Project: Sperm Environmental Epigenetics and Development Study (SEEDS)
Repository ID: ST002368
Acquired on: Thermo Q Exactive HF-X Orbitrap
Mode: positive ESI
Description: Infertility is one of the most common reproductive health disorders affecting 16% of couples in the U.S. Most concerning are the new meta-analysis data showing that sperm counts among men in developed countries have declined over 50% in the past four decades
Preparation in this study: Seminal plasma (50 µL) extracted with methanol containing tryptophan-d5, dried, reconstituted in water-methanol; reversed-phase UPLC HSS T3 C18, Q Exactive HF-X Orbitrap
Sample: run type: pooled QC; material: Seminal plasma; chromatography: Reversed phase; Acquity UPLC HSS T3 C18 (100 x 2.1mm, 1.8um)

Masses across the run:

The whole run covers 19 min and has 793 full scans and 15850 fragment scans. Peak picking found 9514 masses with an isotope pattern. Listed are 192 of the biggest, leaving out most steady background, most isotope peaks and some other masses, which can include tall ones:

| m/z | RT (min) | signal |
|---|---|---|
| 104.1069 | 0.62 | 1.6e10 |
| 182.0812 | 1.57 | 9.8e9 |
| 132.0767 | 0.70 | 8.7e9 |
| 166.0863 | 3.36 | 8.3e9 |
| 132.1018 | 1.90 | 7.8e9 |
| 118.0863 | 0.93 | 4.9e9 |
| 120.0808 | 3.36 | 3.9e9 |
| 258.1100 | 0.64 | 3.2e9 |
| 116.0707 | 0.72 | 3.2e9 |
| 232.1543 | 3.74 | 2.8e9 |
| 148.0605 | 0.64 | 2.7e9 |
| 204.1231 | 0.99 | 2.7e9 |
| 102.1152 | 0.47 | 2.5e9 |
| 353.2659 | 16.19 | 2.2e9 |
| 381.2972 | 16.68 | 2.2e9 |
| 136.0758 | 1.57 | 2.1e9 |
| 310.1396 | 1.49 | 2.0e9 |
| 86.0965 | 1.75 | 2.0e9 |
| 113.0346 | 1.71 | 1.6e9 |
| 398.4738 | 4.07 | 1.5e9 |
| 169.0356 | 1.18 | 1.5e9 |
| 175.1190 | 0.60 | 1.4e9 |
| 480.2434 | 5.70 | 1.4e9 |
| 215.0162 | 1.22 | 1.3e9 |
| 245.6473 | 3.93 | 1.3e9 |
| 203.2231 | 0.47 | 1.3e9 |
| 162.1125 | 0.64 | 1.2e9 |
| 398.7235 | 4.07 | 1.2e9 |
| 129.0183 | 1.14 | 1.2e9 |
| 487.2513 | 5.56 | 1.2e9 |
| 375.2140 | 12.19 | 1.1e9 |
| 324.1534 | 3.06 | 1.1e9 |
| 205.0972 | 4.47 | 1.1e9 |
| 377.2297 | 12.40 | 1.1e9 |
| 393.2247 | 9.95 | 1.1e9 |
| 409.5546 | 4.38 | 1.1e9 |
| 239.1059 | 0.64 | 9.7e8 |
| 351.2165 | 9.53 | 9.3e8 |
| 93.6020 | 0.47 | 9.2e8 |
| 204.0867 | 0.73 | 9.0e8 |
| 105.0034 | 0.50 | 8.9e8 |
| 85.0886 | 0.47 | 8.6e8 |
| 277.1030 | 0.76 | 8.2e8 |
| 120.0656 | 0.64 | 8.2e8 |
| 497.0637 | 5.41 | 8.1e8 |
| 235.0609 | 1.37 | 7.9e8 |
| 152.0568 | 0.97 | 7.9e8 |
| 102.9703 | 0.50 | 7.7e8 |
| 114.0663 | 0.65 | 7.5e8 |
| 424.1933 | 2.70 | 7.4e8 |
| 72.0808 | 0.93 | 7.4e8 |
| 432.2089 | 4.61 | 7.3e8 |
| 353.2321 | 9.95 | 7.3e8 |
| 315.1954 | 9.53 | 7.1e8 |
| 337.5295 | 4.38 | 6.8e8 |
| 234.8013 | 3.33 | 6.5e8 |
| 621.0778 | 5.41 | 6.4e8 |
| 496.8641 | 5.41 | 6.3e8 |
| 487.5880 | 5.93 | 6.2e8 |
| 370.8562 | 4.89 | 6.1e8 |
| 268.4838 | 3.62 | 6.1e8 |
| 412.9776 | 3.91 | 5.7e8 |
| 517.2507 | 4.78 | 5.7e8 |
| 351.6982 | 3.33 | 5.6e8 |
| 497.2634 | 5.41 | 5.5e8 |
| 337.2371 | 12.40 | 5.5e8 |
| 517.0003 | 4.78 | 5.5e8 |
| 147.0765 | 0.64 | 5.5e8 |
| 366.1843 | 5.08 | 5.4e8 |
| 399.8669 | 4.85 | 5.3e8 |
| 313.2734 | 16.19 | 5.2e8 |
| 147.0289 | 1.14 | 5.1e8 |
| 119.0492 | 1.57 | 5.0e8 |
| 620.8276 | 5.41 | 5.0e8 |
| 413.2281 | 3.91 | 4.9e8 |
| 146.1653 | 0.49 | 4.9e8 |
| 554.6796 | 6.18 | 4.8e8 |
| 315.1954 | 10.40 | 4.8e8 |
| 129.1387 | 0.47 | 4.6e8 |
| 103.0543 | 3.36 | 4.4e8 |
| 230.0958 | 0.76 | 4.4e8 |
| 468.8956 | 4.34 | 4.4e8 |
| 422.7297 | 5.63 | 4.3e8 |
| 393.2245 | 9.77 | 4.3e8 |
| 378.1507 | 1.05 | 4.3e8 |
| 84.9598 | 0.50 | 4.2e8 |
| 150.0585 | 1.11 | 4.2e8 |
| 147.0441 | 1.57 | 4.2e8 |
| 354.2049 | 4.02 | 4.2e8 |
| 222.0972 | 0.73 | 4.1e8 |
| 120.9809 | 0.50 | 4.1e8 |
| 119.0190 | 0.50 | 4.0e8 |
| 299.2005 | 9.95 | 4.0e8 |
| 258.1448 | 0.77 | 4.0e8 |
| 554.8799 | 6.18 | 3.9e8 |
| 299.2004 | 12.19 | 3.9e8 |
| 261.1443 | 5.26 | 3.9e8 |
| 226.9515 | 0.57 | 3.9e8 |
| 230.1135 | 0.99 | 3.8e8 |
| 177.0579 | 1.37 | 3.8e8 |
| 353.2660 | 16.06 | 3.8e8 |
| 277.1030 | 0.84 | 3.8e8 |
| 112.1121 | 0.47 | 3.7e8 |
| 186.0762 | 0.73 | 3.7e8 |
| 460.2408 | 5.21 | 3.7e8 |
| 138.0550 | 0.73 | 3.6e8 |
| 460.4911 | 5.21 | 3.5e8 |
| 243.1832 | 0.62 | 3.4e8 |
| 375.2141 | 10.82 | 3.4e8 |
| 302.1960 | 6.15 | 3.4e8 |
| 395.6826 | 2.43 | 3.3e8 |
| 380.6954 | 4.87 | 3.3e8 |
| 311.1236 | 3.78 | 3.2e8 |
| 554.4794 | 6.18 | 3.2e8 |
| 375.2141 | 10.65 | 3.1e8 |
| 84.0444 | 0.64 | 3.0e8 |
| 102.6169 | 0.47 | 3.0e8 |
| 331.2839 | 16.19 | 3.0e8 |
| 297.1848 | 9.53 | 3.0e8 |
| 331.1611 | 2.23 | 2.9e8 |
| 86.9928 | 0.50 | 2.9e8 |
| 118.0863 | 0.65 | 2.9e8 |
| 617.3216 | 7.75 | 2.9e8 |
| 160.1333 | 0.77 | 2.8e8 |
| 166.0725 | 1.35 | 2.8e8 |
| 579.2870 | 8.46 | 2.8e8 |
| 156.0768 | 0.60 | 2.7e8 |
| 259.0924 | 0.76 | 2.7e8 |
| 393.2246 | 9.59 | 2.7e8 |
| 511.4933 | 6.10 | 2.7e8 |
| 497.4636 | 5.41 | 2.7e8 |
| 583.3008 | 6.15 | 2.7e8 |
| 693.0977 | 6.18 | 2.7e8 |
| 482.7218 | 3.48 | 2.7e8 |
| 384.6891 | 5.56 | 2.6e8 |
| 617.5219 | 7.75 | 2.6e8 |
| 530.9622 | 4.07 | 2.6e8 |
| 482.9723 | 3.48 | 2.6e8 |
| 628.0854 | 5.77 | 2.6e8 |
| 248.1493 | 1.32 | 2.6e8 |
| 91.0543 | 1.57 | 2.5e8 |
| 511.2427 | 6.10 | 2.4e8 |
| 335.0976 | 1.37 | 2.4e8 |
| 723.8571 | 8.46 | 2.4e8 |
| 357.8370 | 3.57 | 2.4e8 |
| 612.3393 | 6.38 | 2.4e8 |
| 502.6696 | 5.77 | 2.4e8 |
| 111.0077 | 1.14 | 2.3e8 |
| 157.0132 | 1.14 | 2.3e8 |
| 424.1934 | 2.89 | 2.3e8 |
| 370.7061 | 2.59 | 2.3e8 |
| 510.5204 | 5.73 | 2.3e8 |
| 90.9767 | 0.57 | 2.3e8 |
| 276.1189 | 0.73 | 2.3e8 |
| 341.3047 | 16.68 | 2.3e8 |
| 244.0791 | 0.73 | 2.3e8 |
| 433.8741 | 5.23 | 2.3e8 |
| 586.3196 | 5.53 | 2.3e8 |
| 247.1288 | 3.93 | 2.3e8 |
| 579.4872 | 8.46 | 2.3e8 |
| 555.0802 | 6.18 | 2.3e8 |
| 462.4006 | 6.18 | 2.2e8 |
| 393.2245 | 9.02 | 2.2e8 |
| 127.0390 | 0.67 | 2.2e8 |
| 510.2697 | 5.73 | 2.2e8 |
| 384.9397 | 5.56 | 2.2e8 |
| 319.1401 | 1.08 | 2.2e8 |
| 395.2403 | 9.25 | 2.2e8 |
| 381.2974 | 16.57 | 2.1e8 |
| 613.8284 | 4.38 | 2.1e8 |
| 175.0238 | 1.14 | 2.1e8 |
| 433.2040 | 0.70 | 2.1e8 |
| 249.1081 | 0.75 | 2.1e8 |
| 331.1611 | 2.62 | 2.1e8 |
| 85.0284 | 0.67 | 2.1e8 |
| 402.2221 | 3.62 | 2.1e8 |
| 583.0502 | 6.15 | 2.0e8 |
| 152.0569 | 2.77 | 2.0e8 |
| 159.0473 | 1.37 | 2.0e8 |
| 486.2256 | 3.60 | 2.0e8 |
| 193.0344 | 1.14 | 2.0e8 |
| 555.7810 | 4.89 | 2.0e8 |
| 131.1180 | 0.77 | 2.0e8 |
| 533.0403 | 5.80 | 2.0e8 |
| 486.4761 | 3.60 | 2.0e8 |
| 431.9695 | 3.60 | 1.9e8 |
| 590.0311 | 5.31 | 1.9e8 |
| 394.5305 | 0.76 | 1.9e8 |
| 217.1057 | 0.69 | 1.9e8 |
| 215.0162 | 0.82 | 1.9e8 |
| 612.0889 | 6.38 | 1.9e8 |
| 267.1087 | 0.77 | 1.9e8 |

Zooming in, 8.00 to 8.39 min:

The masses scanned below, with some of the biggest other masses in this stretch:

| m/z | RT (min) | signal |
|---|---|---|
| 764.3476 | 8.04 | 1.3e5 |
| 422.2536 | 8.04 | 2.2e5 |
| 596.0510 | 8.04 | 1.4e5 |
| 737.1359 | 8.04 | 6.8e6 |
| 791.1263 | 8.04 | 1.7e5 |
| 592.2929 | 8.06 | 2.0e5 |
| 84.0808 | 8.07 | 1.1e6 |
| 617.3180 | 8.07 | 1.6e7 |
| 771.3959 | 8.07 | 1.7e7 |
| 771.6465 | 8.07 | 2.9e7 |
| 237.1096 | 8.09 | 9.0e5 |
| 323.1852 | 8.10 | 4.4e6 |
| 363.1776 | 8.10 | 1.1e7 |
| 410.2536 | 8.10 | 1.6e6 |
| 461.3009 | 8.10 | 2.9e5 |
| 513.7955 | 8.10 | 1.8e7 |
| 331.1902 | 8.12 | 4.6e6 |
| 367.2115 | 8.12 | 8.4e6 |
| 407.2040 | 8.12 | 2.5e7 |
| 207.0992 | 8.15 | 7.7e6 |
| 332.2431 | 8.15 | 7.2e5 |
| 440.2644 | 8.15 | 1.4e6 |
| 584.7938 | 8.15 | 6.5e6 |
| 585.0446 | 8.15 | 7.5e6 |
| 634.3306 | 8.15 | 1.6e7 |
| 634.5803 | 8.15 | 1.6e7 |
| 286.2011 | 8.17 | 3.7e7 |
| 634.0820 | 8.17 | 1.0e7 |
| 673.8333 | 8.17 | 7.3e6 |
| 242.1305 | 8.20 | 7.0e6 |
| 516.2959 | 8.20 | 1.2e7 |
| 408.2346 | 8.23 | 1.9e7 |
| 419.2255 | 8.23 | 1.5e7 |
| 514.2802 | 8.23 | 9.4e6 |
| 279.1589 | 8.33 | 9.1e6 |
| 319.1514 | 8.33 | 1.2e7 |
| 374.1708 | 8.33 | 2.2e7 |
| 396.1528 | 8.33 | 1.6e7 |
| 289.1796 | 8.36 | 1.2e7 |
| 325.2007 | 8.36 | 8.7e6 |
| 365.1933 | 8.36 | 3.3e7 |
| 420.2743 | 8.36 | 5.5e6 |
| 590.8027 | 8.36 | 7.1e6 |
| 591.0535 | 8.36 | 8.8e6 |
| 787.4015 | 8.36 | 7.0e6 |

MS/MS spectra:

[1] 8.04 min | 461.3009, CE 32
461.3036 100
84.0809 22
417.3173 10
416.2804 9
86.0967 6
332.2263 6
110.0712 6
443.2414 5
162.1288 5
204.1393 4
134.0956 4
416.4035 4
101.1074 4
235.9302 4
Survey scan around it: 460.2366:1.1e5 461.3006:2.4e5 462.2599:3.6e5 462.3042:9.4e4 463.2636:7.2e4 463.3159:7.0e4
Tentative composition C26H41N2O5+. This scan alone may not settle the call.
Annotated peaks:
  84.0809: C5H10N+
  86.0967: C5H12N+
  101.1074: C5H13N2+
  134.0956: C9H12N+
  162.1288: C11H16N+
  204.1393: C13H18NO+
  416.2804: C25H38NO4+ (loss of CH3NO)
  461.3036: C26H41N2O5+ (precursor)

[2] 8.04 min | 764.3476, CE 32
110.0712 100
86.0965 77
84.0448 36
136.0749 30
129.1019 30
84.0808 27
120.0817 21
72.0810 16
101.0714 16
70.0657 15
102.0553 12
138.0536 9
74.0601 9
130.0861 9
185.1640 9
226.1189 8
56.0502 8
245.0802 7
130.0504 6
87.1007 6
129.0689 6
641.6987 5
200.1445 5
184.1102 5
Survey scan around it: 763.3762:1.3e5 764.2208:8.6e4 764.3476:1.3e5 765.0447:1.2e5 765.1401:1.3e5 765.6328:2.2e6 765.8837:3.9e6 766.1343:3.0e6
Fragments with one fitting formula: 130.0861 C6H12NO2+, 130.0504 C5H8NO3+, 129.1019 C6H13N2O+, 110.0712 C5H8N3+, 102.0553 C4H8NO2+, 101.0714 C4H9N2O+, 86.0965 C5H12N+, 84.0808 C5H10N+, 84.0448 C4H6NO+, 74.0601 C3H8NO+, 72.0810 C4H10N+, 70.0657 C4H8N+. The spectrum may be mixed.

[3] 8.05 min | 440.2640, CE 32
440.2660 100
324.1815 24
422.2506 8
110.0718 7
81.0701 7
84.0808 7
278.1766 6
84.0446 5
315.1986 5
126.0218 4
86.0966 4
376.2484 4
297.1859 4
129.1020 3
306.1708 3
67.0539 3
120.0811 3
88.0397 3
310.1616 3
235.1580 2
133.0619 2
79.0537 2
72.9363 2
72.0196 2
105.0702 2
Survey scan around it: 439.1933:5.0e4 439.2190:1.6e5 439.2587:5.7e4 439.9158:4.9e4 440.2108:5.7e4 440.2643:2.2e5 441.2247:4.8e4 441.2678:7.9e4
Precursor loses CH2O2 + H2O to 376.2484. Fragments with one fitting formula: 129.1020 C6H13N2O+, 120.0811 C8H10N+, 110.0718 C5H8N3+, 105.0702 C8H9+, 88.0397 C3H6NO2+, 86.0966 C5H12N+, 84.0808 C5H10N+, 84.0446 C4H6NO+, 81.0701 C6H9+, 67.0539 C5H7+.

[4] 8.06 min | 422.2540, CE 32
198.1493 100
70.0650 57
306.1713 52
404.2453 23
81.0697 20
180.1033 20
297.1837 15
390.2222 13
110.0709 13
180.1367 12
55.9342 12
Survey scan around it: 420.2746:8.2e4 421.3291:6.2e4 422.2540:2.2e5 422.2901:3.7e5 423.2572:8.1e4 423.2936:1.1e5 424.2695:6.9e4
Tentative composition C23H36NO6+. The spectrum may be mixed.
Annotated peaks:
  70.0650: C4H8N+
  81.0697: C6H9+
  198.1493: C11H20NO2+
  306.1713: C17H24NO4+

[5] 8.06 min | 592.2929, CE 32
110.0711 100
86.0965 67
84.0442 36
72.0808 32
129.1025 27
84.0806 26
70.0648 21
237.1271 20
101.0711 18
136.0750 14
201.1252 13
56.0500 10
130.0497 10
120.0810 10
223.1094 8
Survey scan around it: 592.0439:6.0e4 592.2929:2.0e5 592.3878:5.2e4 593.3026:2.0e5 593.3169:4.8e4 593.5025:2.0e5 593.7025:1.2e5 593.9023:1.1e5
Fragments with one fitting formula: 130.0497 C5H8NO3+, 129.1025 C6H13N2O+, 120.0810 C8H10N+, 110.0711 C5H8N3+, 101.0711 C4H9N2O+, 86.0965 C5H12N+, 84.0806 C5H10N+, 84.0442 C4H6NO+, 72.0808 C4H10N+, 70.0648 C4H8N+, 56.0500 C3H6N+.

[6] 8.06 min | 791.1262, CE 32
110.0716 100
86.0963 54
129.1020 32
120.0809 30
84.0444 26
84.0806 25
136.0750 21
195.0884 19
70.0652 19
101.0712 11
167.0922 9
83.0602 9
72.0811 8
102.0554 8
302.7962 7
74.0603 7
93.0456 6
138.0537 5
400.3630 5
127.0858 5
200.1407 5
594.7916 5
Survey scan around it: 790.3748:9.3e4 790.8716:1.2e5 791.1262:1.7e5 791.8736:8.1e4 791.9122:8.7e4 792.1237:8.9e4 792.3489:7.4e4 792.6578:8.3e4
Fragments with one fitting formula: 129.1020 C6H13N2O+, 120.0809 C8H10N+, 110.0716 C5H8N3+, 102.0554 C4H8NO2+, 101.0712 C4H9N2O+, 86.0963 C5H12N+, 84.0806 C5H10N+, 84.0444 C4H6NO+, 83.0602 C4H7N2+, 74.0603 C3H8NO+, 72.0811 C4H10N+, 70.0652 C4H8N+. The spectrum may be mixed.

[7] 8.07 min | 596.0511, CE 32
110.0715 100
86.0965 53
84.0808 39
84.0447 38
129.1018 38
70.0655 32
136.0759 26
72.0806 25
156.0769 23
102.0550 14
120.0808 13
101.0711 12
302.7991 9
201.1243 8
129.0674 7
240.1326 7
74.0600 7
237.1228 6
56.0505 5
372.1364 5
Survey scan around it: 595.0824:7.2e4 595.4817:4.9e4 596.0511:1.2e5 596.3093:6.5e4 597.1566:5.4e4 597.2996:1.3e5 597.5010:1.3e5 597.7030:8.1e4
Fragments with one fitting formula: 156.0769 C6H10N3O2+, 136.0759 C8H10NO+, 120.0808 C8H10N+, 110.0715 C5H8N3+, 102.0550 C4H8NO2+, 101.0711 C4H9N2O+, 86.0965 C5H12N+, 84.0808 C5H10N+, 84.0447 C4H6NO+, 74.0600 C3H8NO+, 72.0806 C4H10N+, 70.0655 C4H8N+. The spectrum may be mixed.

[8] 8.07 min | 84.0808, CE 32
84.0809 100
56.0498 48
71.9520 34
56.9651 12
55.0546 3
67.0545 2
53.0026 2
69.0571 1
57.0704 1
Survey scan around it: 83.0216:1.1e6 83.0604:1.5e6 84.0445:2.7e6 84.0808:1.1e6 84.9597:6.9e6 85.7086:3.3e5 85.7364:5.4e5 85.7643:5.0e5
Ion formula C5H10N+; adduct and structure open.
Candidates, with the chance of each:
  Prolinol, OCC1CCCN1 as [M+H-H2O]+, p=9%
  piperidin-3-ol, OC1CCCNC1 as [M+H-H2O]+, p=9%
  Tetrahydropyridine, C1=CNCCC1 as [M+H]+, p=5%
  none of these, p=77%
Annotated peaks:
  55.0546: C4H7+ (loss of CH3N)
  56.0498: C3H6N+ (loss of C2H4)
  84.0809: C5H10N+ (precursor)

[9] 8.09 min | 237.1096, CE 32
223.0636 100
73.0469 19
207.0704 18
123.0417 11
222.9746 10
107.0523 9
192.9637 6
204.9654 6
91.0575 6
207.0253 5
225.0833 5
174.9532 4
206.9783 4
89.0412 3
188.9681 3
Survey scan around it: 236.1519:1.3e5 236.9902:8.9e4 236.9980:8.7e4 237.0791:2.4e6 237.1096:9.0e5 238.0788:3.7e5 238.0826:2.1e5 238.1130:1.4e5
Likely siloxane background ion. The spectrum may be mixed.

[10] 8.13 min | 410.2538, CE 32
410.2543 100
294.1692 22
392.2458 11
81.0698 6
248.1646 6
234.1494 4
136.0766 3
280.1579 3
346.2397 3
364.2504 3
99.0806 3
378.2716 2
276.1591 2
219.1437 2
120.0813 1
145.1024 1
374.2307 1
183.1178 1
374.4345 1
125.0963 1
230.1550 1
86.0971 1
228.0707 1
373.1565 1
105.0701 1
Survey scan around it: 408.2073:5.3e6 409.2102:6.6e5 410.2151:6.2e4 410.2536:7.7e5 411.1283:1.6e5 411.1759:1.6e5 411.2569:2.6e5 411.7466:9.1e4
Ion formula C22H36NO6+; adduct and structure open.
Annotated peaks:
  81.0698: C6H9+
  86.0971: C5H12N+
  99.0806: C6H11O+
  120.0813: C8H10N+
  125.0963: C8H13O+
  136.0766: C8H10NO+
  183.1178: C14H15+
  230.1550: C15H20NO+
  234.1494: C14H20NO2+
  248.1646: C15H22NO2+
  276.1591: C16H22NO3+
  294.1692: C16H24NO4+
  410.2543: C22H36NO6+ (precursor)

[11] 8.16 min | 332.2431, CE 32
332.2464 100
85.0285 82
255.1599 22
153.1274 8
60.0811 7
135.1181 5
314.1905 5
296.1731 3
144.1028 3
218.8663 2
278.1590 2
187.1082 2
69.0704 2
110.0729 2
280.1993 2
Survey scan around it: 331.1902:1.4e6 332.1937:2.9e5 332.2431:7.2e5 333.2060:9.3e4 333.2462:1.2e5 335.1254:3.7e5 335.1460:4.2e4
[M+H]+ of CAR 10:0;O, C17H33NO5 (rule-based lipid annotation). Only the carbons, unsaturation and extra oxygens of the chain are known.
Annotated peaks:
  60.0811: C3H10N+
  85.0285: C4H5O2+
  153.1274: C10H17O+
  255.1599: C14H23O4+
  332.2464: C17H34NO5+ (precursor)

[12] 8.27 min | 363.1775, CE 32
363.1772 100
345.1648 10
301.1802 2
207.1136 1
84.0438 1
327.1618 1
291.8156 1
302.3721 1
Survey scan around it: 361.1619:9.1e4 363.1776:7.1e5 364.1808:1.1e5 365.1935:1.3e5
Ion formula C18H28NaO6+; adduct and structure open. This scan alone may not settle the call.

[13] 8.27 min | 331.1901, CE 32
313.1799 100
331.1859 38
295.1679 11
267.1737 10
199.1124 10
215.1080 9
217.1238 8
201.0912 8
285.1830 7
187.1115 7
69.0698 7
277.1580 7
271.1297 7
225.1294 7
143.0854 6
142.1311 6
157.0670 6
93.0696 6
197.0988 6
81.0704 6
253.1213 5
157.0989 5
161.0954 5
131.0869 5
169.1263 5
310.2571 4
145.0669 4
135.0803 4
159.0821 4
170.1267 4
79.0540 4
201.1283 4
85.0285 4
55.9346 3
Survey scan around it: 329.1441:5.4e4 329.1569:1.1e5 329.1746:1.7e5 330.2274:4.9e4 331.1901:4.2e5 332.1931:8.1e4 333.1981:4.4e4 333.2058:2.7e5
Ion formula C20H27O4+; adduct and structure open.
Annotated peaks:
  69.0698: C5H9+
  81.0704: C6H9+
  93.0696: C7H9+
  135.0803: C9H11O+
  143.0854: C11H11+
  161.0954: C11H13O+
  187.1115: C13H15O+
  199.1124: C14H15O+
  201.0912: C13H13O2+
  267.1737: C19H23O+ (loss of CH2O2 + H2O)
  277.1580: C20H21O+ (loss of 3 H2O)
  313.1799: C20H25O3+ (loss of H2O)

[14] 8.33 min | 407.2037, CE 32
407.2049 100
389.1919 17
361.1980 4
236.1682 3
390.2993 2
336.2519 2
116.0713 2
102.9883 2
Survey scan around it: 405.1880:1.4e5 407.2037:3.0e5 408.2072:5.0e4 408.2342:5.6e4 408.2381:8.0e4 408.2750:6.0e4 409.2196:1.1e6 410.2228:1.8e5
Tentative composition C20H32NaO7+.

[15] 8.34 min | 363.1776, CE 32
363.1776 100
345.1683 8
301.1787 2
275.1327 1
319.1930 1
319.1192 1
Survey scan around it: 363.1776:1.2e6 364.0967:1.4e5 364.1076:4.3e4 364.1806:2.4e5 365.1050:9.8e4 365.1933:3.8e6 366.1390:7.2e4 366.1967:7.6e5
Ion C18H28NaO6+, likely [M+Na]+ of C18H28O6; structure open.
Candidates for C18H28O6 [M+Na]+, with the chance of each:
  CC1C=CC2=CC(O)CC(O)C2C1CCC(O)CC(O)CC(=O)O, p=12%
  none of these, p=88%
Annotated peaks:
  301.1787: C17H26NaO3+ (loss of CH2O3)
  345.1683: C18H26NaO5+ (loss of H2O)
  363.1776: C18H28NaO6+ (precursor)

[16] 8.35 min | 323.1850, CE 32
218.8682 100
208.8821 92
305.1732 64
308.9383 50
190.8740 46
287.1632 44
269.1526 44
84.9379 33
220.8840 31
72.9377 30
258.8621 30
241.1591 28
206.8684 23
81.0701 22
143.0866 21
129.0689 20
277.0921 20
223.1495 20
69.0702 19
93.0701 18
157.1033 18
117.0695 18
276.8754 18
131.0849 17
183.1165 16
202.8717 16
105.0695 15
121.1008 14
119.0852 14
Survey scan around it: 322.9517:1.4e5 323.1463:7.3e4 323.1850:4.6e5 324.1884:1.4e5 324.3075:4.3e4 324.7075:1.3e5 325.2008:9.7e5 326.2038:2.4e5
Tentative composition C18H27O5+. Some main peaks are unassigned, so the spectrum may be mixed.

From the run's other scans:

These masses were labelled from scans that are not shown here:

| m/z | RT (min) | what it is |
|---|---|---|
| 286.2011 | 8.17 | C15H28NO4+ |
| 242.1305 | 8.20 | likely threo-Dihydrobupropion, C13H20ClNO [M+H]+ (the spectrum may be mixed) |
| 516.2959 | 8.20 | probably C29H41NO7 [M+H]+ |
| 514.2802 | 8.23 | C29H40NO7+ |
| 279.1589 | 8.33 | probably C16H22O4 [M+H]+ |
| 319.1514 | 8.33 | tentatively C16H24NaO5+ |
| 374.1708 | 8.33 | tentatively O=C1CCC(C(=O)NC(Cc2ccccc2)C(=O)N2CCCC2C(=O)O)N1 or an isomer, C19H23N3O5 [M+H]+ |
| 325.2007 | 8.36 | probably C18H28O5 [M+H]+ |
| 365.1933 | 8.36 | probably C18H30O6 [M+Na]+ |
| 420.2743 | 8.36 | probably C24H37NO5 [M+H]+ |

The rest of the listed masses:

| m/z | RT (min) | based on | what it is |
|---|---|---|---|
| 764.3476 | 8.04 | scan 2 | unassigned |
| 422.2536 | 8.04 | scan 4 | tentatively C23H36NO6+ (the spectrum may be mixed) |
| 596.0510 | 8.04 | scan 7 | unassigned |
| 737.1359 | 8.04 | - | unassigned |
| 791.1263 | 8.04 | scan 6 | unassigned |
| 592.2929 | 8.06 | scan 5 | unassigned |
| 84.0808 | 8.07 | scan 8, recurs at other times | C5H10N+ (perhaps background, or a peak's tail) |
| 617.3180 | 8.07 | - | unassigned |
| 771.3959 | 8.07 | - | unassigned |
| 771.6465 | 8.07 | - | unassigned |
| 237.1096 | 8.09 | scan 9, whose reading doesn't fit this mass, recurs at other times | unassigned (perhaps background, or a peak's tail) |
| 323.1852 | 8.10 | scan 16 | tentatively C18H27O5+ (the spectrum may be mixed) |
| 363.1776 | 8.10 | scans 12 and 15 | probably C18H28O6 [M+Na]+ |
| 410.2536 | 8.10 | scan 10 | C22H36NO6+ |
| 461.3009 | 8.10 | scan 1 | tentatively C26H41N2O5+ |
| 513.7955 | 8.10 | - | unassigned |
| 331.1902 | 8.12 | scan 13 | C20H27O4+ |
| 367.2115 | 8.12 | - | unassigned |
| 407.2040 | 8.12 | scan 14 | tentatively C20H32NaO7+ |
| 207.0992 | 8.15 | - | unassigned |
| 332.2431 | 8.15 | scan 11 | CAR 10:0;O, C17H33NO5 [M+H]+ |
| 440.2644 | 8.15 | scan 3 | unassigned |
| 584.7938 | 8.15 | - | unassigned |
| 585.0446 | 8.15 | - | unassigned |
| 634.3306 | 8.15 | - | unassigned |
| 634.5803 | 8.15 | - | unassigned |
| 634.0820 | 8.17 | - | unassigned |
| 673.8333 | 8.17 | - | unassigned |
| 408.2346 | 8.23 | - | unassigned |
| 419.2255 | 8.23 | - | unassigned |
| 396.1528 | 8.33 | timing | probably [M+Na]+ of the molecule that gives 374.1708 (C19H23N3O5) |
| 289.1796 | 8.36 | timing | probably [M+H-2H2O]+ of the molecule that gives 325.2007 (C18H28O5) |
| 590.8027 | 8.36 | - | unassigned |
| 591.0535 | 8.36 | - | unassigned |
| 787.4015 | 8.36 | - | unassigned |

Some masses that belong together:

- At 8.33 min, 2 masses probably come from one molecule, tentatively O=C1CCC(C(=O)NC(Cc2ccccc2)C(=O)N2CCCC2C(=O)O)N1 or an isomer (C19H23N3O5): 374.1708 [M+H]+ and 396.1528 [M+Na]+.
- At 8.36 min, 2 masses probably come from one molecule, C18H28O5: 325.2007 [M+H]+ and 289.1796 [M+H-2H2O]+.